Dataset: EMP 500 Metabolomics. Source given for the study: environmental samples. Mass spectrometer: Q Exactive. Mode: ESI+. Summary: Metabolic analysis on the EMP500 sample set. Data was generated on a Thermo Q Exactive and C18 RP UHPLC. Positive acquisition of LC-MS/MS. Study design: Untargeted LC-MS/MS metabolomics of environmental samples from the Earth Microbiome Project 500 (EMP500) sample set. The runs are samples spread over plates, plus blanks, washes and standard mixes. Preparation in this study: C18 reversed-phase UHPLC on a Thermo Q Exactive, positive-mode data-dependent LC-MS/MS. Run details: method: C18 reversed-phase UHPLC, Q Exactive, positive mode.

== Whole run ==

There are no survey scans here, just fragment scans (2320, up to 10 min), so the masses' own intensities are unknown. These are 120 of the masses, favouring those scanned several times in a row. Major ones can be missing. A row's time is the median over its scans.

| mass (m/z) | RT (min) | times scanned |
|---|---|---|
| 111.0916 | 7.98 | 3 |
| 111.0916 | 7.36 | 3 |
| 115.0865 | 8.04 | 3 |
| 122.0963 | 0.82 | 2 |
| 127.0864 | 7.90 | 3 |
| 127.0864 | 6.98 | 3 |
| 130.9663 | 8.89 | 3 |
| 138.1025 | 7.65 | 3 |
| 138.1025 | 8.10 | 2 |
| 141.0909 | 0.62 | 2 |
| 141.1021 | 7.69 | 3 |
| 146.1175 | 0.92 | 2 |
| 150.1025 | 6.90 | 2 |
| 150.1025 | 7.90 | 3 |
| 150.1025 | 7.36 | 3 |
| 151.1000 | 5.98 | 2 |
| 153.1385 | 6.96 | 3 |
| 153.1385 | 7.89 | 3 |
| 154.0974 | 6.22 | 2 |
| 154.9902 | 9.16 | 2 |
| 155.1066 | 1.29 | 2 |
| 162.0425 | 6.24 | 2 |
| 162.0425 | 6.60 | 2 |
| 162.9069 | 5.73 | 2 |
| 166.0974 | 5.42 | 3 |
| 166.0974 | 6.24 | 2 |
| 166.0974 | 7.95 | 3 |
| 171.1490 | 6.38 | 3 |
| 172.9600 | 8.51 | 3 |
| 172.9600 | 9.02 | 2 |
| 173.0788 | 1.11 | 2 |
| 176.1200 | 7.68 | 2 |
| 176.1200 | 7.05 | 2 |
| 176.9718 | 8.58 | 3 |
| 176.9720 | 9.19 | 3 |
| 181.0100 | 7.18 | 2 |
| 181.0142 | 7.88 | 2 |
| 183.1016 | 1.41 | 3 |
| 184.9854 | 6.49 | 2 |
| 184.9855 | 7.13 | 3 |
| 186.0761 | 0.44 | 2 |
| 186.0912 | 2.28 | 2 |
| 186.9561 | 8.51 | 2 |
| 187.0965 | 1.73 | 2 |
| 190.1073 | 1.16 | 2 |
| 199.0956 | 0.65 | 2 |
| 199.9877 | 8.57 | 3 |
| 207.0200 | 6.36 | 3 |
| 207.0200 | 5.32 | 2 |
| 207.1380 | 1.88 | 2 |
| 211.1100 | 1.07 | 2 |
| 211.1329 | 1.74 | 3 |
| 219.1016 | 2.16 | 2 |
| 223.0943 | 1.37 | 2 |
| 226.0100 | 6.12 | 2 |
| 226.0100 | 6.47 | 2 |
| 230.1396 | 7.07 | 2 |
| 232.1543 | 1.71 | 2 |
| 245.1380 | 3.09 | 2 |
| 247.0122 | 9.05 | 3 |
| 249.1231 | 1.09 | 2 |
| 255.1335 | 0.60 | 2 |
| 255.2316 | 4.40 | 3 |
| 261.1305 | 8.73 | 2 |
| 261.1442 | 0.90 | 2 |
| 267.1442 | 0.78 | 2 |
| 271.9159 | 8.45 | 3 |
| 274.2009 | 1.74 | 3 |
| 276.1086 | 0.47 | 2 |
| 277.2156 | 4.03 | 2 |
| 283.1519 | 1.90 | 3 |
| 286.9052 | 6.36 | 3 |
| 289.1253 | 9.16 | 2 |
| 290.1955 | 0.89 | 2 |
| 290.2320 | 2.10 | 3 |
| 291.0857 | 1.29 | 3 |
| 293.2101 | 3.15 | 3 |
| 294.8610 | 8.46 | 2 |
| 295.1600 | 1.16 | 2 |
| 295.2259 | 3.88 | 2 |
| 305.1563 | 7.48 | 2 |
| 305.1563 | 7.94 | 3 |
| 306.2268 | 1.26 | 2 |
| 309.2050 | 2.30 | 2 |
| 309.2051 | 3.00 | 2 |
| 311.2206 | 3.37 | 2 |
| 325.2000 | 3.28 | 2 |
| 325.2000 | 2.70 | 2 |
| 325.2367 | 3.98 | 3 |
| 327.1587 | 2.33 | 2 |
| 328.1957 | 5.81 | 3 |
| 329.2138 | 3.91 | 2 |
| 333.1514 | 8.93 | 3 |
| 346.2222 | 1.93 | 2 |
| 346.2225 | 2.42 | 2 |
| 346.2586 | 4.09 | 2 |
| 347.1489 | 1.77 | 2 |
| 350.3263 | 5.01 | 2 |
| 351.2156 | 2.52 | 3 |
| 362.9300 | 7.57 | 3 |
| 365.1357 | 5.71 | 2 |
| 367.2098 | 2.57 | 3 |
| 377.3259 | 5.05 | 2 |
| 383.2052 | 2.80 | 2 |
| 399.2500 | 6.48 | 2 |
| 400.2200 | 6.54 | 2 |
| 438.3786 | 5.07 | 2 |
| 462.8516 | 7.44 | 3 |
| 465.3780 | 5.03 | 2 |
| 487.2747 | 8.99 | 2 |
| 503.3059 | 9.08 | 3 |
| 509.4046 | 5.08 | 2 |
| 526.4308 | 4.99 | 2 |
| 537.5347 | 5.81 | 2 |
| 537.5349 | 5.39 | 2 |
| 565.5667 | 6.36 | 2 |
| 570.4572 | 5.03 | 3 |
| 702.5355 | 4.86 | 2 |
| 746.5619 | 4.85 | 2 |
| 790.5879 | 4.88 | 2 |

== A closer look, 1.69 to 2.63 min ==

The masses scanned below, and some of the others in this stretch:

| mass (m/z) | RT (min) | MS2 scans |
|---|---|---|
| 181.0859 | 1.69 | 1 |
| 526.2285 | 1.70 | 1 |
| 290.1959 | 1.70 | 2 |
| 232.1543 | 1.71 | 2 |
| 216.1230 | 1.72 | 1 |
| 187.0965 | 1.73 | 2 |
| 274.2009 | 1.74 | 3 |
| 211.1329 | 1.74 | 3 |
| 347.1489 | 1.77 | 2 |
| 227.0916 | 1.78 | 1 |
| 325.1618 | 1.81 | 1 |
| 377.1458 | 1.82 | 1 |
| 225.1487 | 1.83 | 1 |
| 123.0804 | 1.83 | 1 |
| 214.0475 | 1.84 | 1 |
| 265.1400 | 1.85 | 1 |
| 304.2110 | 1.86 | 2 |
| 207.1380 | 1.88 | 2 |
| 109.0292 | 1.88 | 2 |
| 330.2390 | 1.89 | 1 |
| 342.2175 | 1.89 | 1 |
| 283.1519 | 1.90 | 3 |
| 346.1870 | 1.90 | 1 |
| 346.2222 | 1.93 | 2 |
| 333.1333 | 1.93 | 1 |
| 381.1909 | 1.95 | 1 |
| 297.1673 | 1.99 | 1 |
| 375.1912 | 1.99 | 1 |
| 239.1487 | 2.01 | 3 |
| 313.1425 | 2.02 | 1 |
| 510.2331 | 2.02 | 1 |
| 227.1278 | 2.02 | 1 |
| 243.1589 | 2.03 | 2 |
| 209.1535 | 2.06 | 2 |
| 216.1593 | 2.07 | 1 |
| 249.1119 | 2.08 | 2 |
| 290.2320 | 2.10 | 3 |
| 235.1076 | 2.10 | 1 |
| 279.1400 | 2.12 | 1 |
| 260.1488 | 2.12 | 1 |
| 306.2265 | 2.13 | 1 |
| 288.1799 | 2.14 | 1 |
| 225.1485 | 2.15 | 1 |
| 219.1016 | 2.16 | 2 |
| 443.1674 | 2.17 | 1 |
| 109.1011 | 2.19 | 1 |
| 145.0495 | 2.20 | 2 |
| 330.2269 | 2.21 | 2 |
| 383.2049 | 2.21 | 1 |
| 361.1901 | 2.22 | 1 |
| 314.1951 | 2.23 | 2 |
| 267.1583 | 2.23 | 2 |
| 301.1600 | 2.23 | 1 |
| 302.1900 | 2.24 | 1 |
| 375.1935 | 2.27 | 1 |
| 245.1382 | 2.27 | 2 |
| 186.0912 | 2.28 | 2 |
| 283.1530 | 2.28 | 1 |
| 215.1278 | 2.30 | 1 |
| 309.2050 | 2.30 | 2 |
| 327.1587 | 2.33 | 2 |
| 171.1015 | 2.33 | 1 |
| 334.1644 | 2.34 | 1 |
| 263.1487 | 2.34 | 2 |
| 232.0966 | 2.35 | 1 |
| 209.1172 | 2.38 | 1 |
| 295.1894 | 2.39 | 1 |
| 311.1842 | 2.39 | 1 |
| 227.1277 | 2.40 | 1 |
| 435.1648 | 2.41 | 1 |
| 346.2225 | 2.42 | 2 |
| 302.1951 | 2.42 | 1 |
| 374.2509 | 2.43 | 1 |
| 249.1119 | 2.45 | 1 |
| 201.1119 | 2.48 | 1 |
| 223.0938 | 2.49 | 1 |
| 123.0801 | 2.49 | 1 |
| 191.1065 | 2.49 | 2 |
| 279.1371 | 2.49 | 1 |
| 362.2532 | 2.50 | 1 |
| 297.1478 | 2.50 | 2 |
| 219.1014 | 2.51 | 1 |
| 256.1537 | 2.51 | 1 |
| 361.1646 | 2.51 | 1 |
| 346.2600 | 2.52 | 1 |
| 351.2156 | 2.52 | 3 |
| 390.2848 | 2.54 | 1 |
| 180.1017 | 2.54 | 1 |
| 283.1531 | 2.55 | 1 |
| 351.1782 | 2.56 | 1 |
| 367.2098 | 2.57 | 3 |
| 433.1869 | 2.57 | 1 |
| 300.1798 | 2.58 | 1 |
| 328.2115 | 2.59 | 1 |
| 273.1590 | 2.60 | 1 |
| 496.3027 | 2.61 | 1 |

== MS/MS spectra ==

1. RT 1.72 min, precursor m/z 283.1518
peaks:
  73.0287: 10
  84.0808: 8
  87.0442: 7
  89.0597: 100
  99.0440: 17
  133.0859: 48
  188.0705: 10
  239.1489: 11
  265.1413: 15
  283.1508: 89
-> Tentative composition C13H24NaO5+. A better scan would help confirm this.
Peak assignments: 283.1508 precursor; 265.1413 C13H22NaO4+ (loss of H2O); 133.0859 C6H13O3+ (loss of C7H11NaO2); 99.0440 C5H7O2+ (loss of C8H17NaO3); 89.0597 C4H9O2+ (loss of C9H15NaO3); 87.0442 C4H7O2+ (loss of C9H17NaO3); 73.0287 C3H5O2+

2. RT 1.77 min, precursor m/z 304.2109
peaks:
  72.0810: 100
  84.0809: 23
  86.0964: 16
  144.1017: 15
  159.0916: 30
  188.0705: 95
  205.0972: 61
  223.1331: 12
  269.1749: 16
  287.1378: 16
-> Tentative composition C15H30NO5+. This spectrum alone may not be enough to confirm it.
Peak assignments: 269.1749 C15H25O4+ (loss of H2O + NH3); 223.1331 C13H19O3+

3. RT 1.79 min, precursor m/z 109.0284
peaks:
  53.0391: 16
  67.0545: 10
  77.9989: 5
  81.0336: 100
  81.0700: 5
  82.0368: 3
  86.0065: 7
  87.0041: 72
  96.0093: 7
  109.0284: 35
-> Ion formula C6H5O2+; adduct and structure open.
Peak assignments: 109.0284 precursor; 81.0336 C5H5O+ (loss of CO); 53.0391 C4H5+ (loss of C2O2)

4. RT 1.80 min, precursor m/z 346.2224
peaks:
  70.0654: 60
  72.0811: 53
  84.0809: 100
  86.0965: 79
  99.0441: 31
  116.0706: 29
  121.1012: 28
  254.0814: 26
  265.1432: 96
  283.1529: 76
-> Formula candidates: C17H32NO6+ 0.57. Under C17H32NO6+: assigned product ions: 283.1529 C15H23O5+, 265.1432 C15H21O4+, 121.1012 C9H13+, 99.0441 C5H7O2+.

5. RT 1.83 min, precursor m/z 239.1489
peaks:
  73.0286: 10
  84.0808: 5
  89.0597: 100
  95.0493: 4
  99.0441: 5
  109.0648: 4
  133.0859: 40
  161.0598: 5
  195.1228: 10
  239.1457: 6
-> Likely pentaethylene glycol, OCCOCCOCCOCCOCCO (C10H22O6, [M+H]+).
Peak assignments: 195.1228 C8H19O5+ (loss of C2H4O); 133.0859 C6H13O3+ (*CCOCCOCCO); 109.0648 C7H9O+; 99.0441 C5H7O2+; 95.0493 C6H7O+; 89.0597 C4H9O2+ (*CCOCCO); 73.0286 C3H5O2+
Possible structures for C10H22O6 [M+H]+ (probability): 0.87 pentaethylene glycol, OCCOCCOCCOCCOCCO; 0.13 none of these

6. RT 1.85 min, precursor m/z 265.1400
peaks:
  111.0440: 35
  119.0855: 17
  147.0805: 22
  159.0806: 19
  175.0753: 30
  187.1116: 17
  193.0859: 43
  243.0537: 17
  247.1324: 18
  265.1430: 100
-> Unknown.

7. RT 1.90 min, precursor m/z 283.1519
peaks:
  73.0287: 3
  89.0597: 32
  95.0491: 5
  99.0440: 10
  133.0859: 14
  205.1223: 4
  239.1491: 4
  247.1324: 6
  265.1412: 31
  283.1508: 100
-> Mass differences fit H2O to 265.1412. Small ions: 89.0597 C4H9O2+, 73.0287 C3H5O2+. Often a marker: 89.0597 (polyethylene glycol unit); isomers are possible.

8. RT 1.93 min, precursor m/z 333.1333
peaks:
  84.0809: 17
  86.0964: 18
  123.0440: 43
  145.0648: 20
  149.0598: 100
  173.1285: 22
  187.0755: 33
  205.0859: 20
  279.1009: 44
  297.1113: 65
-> Formula candidates: C10H27N2O6P2+ 0.17. Mass differences fit 2 H2O to 297.1113, 3 H2O to 279.1009, C6H10O4 to 187.0755. Small ions: 86.0964 C5H12N+, 84.0809 C5H10N+. Often a marker: 86.0964 (leucine or isoleucine immonium), 84.0809 (lysine or pipecolate immonium); isomers are possible.

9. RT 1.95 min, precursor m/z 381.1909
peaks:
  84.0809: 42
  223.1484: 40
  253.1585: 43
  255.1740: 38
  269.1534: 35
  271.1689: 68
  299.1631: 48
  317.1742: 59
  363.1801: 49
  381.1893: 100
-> Formula candidates: C21H25N4O3+ 0.71. If right, neutral C21H24N4O3, [M+H]+. Under C21H25N4O3+: fragments: 363.1801 C21H23N4O2+, 299.1631 C19H23O3+, 271.1689 C18H23O2+, 269.1534 C18H21O2+, 255.1740 C18H23O+, 253.1585 C18H21O+, 223.1484 C17H19+, 84.0809 C5H10N+. Mass differences fit H2O to 363.1801, CH2O2 + H2O to 317.1742.

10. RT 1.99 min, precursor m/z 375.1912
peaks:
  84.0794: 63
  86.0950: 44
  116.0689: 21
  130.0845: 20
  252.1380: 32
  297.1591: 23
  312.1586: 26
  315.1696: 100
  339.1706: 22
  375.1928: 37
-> Ion C20H27N2O5+, likely [M+H]+ of C20H26N2O5; structure open.
Peak assignments: 375.1928 precursor; 339.1706 C20H23N2O3+ (loss of 2 H2O); 315.1696 C18H23N2O3+ (loss of C2H4O2); 312.1586 C19H22NO3+ (loss of CH5NO2); 297.1591 C18H21N2O2+ (loss of C2H6O3); 252.1380 C17H18NO+ (loss of C3H9NO4)

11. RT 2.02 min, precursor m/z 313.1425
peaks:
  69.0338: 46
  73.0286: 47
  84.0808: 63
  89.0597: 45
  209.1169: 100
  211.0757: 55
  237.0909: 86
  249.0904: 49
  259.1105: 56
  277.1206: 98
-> Mass differences fit 2 H2O to 277.1206, 3 H2O to 259.1105. Small ions: 89.0597 C4H9O2+, 84.0808 C5H10N+, 73.0286 C3H5O2+, 69.0338 C4H5O+. Often a marker: 89.0597 (polyethylene glycol unit), 84.0808 (lysine or pipecolate immonium); isomers are possible.

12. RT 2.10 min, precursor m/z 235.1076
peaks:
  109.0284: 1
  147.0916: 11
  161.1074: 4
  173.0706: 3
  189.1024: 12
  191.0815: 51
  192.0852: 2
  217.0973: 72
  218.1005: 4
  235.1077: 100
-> [M+H]+ of C12H14N2O3; best candidate, uncertain: 4-(2-hydroxyethyl)-6,7-dimethyl-1H-quinoxaline-2,3-dione, Cc1cc2[nH]c(=O)c(=O)n(CCO)c2cc1C.
Peak assignments: 235.1077 precursor; 217.0973 C12H13N2O2+ (loss of H2O); 191.0815 C10H11N2O2+ (loss of C2H4O); 189.1024 C11H13N2O+ (loss of CH2O2); 161.1074 C10H13N2+ (loss of C2H2O3); 147.0916 C9H11N2+ (loss of C3H4O3)
Possible structures for C12H14N2O3 [M+H]+ (probability): 0.56 4-(2-hydroxyethyl)-6,7-dimethyl-1H-quinoxaline-2,3-dione, Cc1cc2[nH]c(=O)c(=O)n(CCO)c2cc1C; 0.44 none of these

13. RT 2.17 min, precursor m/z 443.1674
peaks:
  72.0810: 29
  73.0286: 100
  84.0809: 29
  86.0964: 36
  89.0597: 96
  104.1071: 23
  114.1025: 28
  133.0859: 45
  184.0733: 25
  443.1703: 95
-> Small ions: 104.1071 C5H14NO+, 89.0597 C4H9O2+, 86.0964 C5H12N+, 84.0809 C5H10N+, 73.0286 C3H5O2+, 72.0810 C4H10N+. Often a marker: 104.1071 (choline), 89.0597 (polyethylene glycol unit), 84.0809 (lysine or pipecolate immonium); isomers are possible.

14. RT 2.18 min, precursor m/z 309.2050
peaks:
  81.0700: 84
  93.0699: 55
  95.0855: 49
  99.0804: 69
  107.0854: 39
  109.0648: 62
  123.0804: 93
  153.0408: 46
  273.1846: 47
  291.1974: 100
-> Mass differences fit 2 H2O to 273.1846. Small ions: 107.0854 C8H11+, 95.0855 C7H11+, 93.0699 C7H9+, 81.0700 C6H9+.

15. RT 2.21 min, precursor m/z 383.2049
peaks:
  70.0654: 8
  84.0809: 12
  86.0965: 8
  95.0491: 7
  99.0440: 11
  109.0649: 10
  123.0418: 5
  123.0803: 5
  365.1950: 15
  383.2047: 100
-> Mass differences fit H2O to 365.1950. Small ions: 86.0965 C5H12N+, 84.0809 C5H10N+, 70.0654 C4H8N+. Often a marker: 86.0965 (leucine or isoleucine immonium), 84.0809 (lysine or pipecolate immonium), 70.0654 (proline immonium); isomers are possible.

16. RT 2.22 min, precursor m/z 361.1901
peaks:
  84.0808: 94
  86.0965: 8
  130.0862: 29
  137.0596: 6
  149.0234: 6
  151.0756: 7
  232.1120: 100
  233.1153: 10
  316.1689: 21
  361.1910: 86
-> Formula candidates: C23H25N2O2+ 0.52; C15H29N4O4S+ 0.12. If right, neutral C23H24N2O2, [M+H]+. Under C23H25N2O2+: fragments: 316.1689 C22H22NO+, 232.1120 C17H14N+, 151.0756 C9H11O2+, 137.0596 C8H9O2+, 130.0862 C6H12NO2+, 86.0965 C5H12N+, 84.0808 C5H10N+. Mass differences fit CH3NO to 316.1689.

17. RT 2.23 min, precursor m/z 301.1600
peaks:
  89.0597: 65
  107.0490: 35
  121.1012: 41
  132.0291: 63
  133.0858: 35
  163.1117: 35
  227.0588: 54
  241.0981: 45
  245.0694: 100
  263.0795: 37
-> Small ions: 121.1012 C9H13+, 89.0597 C4H9O2+. Often a marker: 89.0597 (polyethylene glycol unit); isomers are possible.

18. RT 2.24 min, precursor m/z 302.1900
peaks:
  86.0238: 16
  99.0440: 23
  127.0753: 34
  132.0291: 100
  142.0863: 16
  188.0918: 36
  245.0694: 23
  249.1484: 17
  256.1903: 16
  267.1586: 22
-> Small ions: 86.0238 C3H4NO2+.

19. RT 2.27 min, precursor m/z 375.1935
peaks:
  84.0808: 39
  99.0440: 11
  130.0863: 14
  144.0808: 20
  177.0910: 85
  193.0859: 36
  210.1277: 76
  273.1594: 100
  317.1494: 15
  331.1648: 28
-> Tentative composition C20H27N2O5+.
Peak assignments: 331.1648 C18H23N2O4+ (loss of C2H4O); 317.1494 C17H21N2O4+ (loss of C3H6O); 273.1594 C16H21N2O2+ (loss of C4H6O3); 210.1277 C15H16N+ (loss of C5H11NO5); 193.0859 C11H13O3+ (loss of C9H14N2O2); 177.0910 C11H13O2+ (loss of C9H14N2O3); 144.0808 C10H10N+; 130.0863 C6H12NO2+; 99.0440 C5H7O2+; 84.0808 C5H10N+

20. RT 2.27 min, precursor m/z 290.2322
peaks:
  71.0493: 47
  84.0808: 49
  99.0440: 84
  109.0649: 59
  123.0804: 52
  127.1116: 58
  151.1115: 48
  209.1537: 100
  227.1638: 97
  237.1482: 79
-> Tentative composition C15H32NO4+.
Peak assignments: 227.1638 C13H23O3+; 209.1537 C13H21O2+; 151.1115 C10H15O+; 127.1116 C8H15O+ (loss of C7H17NO3); 123.0804 C8H11O+; 109.0649 C7H9O+; 99.0440 C5H7O2+; 71.0493 C4H7O+

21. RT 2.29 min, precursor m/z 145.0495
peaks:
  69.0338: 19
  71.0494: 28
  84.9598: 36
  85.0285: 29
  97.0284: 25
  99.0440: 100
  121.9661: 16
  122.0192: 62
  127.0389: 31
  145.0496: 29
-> Tentative composition C6H9O4+.
Peak assignments: 145.0496 precursor; 127.0389 C6H7O3+ (loss of H2O); 99.0440 C5H7O2+ (loss of CH2O2); 97.0284 C5H5O2+ (loss of CH4O2); 85.0285 C4H5O2+ (loss of C2H4O2); 71.0494 C4H7O+ (loss of C2H2O3); 69.0338 C4H5O+ (loss of C2H4O3)

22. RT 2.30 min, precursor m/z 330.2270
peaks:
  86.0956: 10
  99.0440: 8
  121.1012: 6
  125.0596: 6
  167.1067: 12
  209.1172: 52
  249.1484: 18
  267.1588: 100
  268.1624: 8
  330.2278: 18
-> Ion C17H32NO5+, likely [M+NH4]+ of C17H28O5; structure open.
Peak assignments: 330.2278 precursor; 267.1588 C15H23O4+; 249.1484 C15H21O3+; 167.1067 C10H15O2+ (loss of C7H17NO3); 125.0596 C7H9O2+; 121.1012 C9H13+; 99.0440 C5H7O2+
Possible structures for C17H28O5 [M+NH4]+ (probability): 0.22 Arteether, CCOC1OC2OC3(C)CCC4C(C)CCC(C1C)C24OO3; 0.78 none of these

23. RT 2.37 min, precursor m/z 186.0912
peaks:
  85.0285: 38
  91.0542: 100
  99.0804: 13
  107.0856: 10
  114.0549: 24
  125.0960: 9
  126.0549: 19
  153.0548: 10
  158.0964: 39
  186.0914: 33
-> Tentative composition C12H12NO+.
Peak assignments: 186.0914 precursor; 158.0964 C11H12N+ (loss of CO); 91.0542 C7H7+ (loss of C5H5NO)

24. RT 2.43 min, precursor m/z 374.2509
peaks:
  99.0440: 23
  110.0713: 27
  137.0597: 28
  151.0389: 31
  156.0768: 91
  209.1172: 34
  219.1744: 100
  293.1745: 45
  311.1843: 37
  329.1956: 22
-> Tentative composition C23H36NOS+. Much of the strong signal is not assigned to this ion.

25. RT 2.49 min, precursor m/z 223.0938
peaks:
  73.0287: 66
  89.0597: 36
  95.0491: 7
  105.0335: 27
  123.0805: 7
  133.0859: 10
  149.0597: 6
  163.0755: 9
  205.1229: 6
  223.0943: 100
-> Ion C10H16NaO4+, likely [M+Na]+ of C10H16O4; structure open.
Peak assignments: 223.0943 precursor; 163.0755 C10H11O2+; 149.0597 C9H9O2+; 133.0859 C6H13O3+ (loss of C4H3NaO); 123.0805 C8H11O+ (loss of C2H5NaO3); 105.0335 C7H5O+; 95.0491 C6H7O+ (loss of C4H9NaO3); 89.0597 C4H9O2+ (loss of C6H7NaO2); 73.0287 C3H5O2+ (loss of C7H11NaO2)

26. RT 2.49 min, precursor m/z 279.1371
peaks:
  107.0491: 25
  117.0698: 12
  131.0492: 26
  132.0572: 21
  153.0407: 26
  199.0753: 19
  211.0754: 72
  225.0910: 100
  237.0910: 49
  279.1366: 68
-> Ion C19H19O2+, likely [M+H]+ of C19H18O2; structure open.
Peak assignments: 279.1366 precursor; 237.0910 C16H13O2+ (loss of C3H6); 225.0910 C15H13O2+ (loss of C4H6); 211.0754 C14H11O2+ (loss of C5H8); 199.0753 C13H11O2+ (loss of C6H8); 132.0572 C9H8O+•; 131.0492 C9H7O+ (loss of C10H12O); 117.0698 C9H9+ (loss of C10H10O2); 107.0491 C7H7O+ (loss of C12H12O)
Possible structures (probability): 0.17 Oc1ccc2cc1Oc1ccc(cc1)CCC=CC=CC2 as [M+H]+; 0.04 Oc1ccc2cc1Oc1ccc(cc1)CCC=CC(O)CC2 as [M+H-H2O]+; 0.79 none of these

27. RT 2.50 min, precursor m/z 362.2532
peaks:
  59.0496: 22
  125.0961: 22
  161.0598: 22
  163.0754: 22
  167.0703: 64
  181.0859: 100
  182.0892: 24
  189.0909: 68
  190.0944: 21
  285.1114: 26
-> Ion C18H36NO6+, likely [M+NH4]+ of C18H32O6; structure open. A better scan would help confirm this.
Peak assignments: 189.0909 C12H13O2+; 181.0859 C10H13O3+; 167.0703 C9H11O3+; 163.0754 C10H11O2+; 161.0598 C10H9O2+; 125.0961 C8H13O+; 59.0496 C3H7O+

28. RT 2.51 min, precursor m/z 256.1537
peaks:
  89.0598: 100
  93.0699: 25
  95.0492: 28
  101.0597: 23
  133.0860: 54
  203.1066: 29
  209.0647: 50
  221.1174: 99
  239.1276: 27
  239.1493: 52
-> Ion C13H22NO4+, likely [M+NH4]+ of C13H18O4; structure open. A better scan would help confirm this.
Peak assignments: 239.1276 C13H19O4+ (loss of NH3); 221.1174 C13H17O3+ (loss of H2O + NH3); 203.1066 C13H15O2+ (loss of 2 H2O + NH3); 133.0860 C6H13O3+ (loss of C7H9NO); 101.0597 C5H9O2+ (loss of C8H13NO2); 95.0492 C6H7O+ (loss of C7H15NO3); 93.0699 C7H9+ (loss of C6H13NO4); 89.0598 C4H9O2+ (loss of C9H13NO2)

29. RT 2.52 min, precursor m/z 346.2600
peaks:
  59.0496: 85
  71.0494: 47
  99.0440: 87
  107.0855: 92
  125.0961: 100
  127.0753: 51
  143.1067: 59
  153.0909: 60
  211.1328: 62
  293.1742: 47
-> Tentative composition C18H36NO5+.
Peak assignments: 153.0909 C9H13O2+; 143.1067 C8H15O2+; 127.0753 C7H11O2+; 125.0961 C8H13O+; 107.0855 C8H11+; 99.0440 C5H7O2+; 71.0494 C4H7O+; 59.0496 C3H7O+

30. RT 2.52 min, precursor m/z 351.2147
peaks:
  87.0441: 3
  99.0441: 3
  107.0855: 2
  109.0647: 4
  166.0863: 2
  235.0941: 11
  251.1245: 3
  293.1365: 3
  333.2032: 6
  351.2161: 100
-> Tentative composition C18H32NaO5+.
Peak assignments: 351.2161 precursor; 333.2032 C18H30NaO4+ (loss of H2O); 293.1365 C14H22NaO5+ (loss of C4H10); 251.1245 C12H20NaO4+ (loss of C6H12O); 235.0941 C11H16NaO4+ (loss of C7H16O); 109.0647 C7H9O+; 107.0855 C8H11+; 99.0441 C5H7O2+; 87.0441 C4H7O2+

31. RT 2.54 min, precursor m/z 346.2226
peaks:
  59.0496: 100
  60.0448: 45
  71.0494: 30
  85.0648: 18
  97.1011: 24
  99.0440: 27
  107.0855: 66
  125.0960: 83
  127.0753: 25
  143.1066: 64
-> Tentative composition C17H32NO6+.
Peak assignments: 143.1066 C8H15O2+; 127.0753 C7H11O2+; 125.0960 C8H13O+; 107.0855 C8H11+; 99.0440 C5H7O2+; 97.1011 C7H13+; 85.0648 C5H9O+; 71.0494 C4H7O+; 59.0496 C3H7O+

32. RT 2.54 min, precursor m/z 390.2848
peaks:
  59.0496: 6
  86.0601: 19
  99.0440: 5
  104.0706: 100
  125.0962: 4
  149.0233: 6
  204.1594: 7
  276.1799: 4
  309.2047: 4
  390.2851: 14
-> Formula candidates: C20H40NO6+ 0.81. Under C20H40NO6+: peaks explained: 276.1799 C13H26NO5+, 204.1594 C10H22NO3+, 149.0233 C8H5O3+, 125.0962 C8H13O+, 99.0440 C5H7O2+, 59.0496 C3H7O+.

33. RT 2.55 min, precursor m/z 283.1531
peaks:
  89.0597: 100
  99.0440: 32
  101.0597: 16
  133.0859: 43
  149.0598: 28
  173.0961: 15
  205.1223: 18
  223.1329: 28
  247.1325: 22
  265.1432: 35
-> Tentative composition C15H23O5+. A better scan would help confirm this.
Peak assignments: 265.1432 C15H21O4+ (loss of H2O); 247.1325 C15H19O3+ (loss of 2 H2O); 223.1329 C13H19O3+ (loss of C2H4O2); 205.1223 C13H17O2+ (loss of C2H6O3); 173.0961 C12H13O+; 149.0598 C9H9O2+ (loss of C6H14O3); 133.0859 C6H13O3+ (loss of C9H10O2); 101.0597 C5H9O2+ (loss of C10H14O3); 99.0440 C5H7O2+ (loss of C10H16O3); 89.0597 C4H9O2+ (loss of C11H14O3)

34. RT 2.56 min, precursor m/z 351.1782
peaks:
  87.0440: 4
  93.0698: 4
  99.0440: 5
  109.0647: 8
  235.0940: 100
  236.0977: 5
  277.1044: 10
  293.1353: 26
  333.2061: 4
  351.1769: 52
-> Ion C17H28NaO6+, likely [M+Na]+ of C17H28O6; structure open. A better scan would help confirm this.
Peak assignments: 351.1769 precursor; 293.1353 C14H22NaO5+ (loss of C3H6O); 277.1044 C13H18NaO5+ (loss of C4H10O); 235.0940 C11H16NaO4+ (loss of C6H12O2); 109.0647 C7H9O+; 99.0440 C5H7O2+

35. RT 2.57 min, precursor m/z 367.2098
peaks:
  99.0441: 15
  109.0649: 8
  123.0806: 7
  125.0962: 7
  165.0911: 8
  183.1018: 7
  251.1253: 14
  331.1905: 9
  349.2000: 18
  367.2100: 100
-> Comes out with scan 27, and the two masses fit one molecule, C18H32O6, as [M+NH4]+ there and [M+Na]+ here. The ion is then C18H32NaO6+.
Peak assignments: 367.2100 precursor; 349.2000 C18H30NaO5+ (loss of H2O); 251.1253 C12H20NaO4+ (loss of C6H12O2); 183.1018 C10H15O3+ (loss of C8H17NaO3); 165.0911 C10H13O2+; 125.0962 C8H13O+; 123.0806 C8H11O+; 109.0649 C7H9O+; 99.0441 C5H7O2+

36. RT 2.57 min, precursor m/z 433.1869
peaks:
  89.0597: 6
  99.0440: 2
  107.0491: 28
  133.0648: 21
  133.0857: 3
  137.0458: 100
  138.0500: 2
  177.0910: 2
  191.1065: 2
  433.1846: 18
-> Formula candidates: C24H25N4O4+ 0.53. If right, neutral C24H24N4O4, [M+H]+. Under C24H25N4O4+: fragments: 137.0458 C5H5N4O+, 133.0648 C9H9O+, 107.0491 C7H7O+.

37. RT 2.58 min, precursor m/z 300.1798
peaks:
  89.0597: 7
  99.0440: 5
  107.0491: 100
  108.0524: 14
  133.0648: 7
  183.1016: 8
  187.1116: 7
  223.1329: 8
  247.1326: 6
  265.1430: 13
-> Ion C15H26NO5+, likely [M+NH4]+ of C15H22O5; structure open. A better scan would help confirm this.
Peak assignments: 265.1430 C15H21O4+ (loss of H2O + NH3); 247.1326 C15H19O3+ (loss of 2 H2O + NH3); 223.1329 C13H19O3+ (loss of C2H7NO2); 187.1116 C13H15O+; 183.1016 C10H15O3+ (loss of C5H11NO2); 133.0648 C9H9O+; 107.0491 C7H7O+ (loss of C8H19NO4); 99.0440 C5H7O2+; 89.0597 C4H9O2+

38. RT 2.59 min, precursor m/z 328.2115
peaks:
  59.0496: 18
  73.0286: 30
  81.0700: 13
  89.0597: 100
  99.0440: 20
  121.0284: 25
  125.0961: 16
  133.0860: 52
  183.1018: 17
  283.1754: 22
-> Tentative composition C17H30NO5+.
Peak assignments: 183.1018 C10H15O3+ (loss of C7H15NO2); 125.0961 C8H13O+; 121.0284 C7H5O2+; 99.0440 C5H7O2+; 81.0700 C6H9+; 73.0286 C3H5O2+; 59.0496 C3H7O+

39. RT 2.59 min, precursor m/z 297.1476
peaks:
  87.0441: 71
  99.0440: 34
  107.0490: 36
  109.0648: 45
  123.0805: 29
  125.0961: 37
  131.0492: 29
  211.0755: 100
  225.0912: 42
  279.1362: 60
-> Ion C19H21O3+, likely [M+H]+ of C19H20O3; structure open. A better scan would help confirm this.
Peak assignments: 225.0912 C15H13O2+ (loss of C4H8O); 211.0755 C14H11O2+ (loss of C5H10O); 131.0492 C9H7O+ (loss of C10H14O2); 125.0961 C8H13O+ (loss of C11H8O2); 123.0805 C8H11O+ (loss of C11H10O2); 109.0648 C7H9O+ (loss of C12H12O2); 107.0490 C7H7O+ (loss of C12H14O2); 99.0440 C5H7O2+ (loss of C14H14O); 87.0441 C4H7O2+

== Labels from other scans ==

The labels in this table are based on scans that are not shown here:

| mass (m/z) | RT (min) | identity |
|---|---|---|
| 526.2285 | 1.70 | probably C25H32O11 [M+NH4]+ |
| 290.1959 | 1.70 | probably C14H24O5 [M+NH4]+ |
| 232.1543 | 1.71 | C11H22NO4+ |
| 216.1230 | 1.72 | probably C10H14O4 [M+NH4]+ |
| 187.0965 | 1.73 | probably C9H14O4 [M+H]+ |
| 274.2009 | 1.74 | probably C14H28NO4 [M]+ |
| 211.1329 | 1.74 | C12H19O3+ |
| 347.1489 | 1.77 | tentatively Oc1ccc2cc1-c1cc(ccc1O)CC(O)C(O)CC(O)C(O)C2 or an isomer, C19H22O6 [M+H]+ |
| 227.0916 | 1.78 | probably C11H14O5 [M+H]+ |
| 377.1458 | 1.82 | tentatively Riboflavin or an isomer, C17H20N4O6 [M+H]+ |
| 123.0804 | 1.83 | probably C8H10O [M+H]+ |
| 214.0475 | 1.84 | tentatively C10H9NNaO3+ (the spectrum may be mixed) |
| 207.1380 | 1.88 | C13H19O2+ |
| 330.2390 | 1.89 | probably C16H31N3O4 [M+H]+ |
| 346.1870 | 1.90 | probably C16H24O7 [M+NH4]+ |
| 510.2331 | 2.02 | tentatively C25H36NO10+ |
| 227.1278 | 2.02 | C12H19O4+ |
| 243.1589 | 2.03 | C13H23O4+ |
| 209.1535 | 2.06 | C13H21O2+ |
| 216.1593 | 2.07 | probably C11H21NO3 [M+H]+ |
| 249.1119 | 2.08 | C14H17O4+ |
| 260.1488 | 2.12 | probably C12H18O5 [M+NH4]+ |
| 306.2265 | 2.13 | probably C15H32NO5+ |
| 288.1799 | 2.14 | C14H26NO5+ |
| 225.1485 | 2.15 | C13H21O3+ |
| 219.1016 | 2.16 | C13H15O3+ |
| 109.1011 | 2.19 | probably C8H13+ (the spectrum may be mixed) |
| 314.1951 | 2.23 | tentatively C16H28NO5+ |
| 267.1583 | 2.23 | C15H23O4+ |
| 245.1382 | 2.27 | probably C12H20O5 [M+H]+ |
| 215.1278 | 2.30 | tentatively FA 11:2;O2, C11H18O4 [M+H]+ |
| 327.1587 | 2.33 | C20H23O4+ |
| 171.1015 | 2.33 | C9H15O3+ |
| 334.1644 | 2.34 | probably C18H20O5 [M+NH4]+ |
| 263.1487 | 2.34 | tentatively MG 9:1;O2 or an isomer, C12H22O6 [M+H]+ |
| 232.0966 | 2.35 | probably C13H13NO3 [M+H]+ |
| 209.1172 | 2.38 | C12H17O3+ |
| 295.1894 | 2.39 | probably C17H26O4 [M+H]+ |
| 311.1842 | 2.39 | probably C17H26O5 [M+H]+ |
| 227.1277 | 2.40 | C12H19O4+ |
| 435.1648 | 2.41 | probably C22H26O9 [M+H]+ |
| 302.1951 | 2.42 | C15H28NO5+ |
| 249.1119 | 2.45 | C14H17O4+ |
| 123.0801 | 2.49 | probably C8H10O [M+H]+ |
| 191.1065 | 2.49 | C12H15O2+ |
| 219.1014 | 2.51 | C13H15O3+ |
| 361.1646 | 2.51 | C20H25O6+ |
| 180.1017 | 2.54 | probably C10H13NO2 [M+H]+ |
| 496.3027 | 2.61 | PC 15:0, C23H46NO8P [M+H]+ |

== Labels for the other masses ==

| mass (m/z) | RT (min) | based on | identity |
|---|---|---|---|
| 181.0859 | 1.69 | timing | probably [M+H-H2O]+ of the molecule that gives 216.1230 (C10H14O4) |
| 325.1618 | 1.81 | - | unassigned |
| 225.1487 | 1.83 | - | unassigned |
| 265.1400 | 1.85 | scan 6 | unassigned |
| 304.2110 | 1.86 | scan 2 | tentatively C15H30NO5+ |
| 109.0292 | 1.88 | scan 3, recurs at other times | C6H5O2+ (perhaps background, or a peak's tail) |
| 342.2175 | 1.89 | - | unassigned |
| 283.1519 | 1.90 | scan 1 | tentatively C13H24NaO5+ |
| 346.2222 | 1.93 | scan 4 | unassigned |
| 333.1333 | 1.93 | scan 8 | unassigned |
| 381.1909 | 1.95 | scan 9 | unassigned |
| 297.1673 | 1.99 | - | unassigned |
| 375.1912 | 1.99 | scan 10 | probably C20H26N2O5 [M+H]+ |
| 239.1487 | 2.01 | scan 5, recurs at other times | likely pentaethylene glycol, C10H22O6 [M+H]+, usually a lab contaminant (perhaps background, or a peak's tail) |
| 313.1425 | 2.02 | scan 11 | unassigned |
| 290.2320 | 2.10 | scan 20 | tentatively C15H32NO4+ |
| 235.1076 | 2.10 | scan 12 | tentatively 4-(2-hydroxyethyl)-6,7-dimethyl-1H-quinoxaline-2,3-dione, C12H14N2O3 [M+H]+ |
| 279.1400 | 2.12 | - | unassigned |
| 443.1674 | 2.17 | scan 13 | unassigned |
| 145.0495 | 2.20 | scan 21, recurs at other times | tentatively C6H9O4+ (perhaps background, or a peak's tail) |
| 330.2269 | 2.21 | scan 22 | probably C17H28O5 [M+NH4]+ |
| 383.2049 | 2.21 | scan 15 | unassigned |
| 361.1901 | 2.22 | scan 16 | unassigned |
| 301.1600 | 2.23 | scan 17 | unassigned |
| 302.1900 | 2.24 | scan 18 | unassigned |
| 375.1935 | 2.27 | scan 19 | tentatively C20H27N2O5+ |
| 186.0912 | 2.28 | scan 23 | tentatively C12H12NO+ |
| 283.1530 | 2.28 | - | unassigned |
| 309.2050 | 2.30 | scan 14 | unassigned |
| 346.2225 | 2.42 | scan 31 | tentatively C17H32NO6+ |
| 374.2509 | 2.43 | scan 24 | tentatively C23H36NOS+ (the spectrum may be mixed) |
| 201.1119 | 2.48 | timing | probably [M+H]+ of the molecule that gives 223.0938 (C10H16O4) |
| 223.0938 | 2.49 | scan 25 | probably C10H16O4 [M+Na]+ |
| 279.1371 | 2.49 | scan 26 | probably C19H18O2 [M+H]+ |
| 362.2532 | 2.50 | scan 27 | probably C18H32O6 [M+NH4]+ |
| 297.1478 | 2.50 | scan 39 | probably C19H20O3 [M+H]+ |
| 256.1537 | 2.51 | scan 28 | probably C13H18O4 [M+NH4]+ |
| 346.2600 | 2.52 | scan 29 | tentatively C18H36NO5+ |
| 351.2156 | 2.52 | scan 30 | tentatively C18H32NaO5+ |
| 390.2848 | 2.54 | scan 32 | unassigned |
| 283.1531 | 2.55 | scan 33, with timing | probably [M+H]+ of the molecule that gives 300.1798 (C15H22O5) |
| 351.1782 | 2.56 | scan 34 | probably C17H28O6 [M+Na]+ |
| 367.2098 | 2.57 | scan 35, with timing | probably [M+Na]+ of the molecule that gives 362.2532 (C18H32O6) |
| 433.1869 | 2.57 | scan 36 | unassigned |
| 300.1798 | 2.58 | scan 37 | probably C15H22O5 [M+NH4]+ |
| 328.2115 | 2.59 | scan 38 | tentatively C17H30NO5+ |
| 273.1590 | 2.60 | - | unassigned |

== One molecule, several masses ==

- At 1.72 min, 2 masses probably come from one molecule, C10H14O4: 216.1230 [M+NH4]+ and 181.0859 [M+H-H2O]+.
- At 2.49 min, 2 masses probably come from one molecule, C10H16O4: 223.0938 [M+Na]+ and 201.1119 [M+H]+.
- At 2.50 min, 2 masses probably come from one molecule, C18H32O6: 362.2532 [M+NH4]+ and 367.2098 [M+Na]+.
- At 2.58 min, 2 masses probably come from one molecule, C15H22O5: 300.1798 [M+NH4]+ and 283.1531 [M+H]+.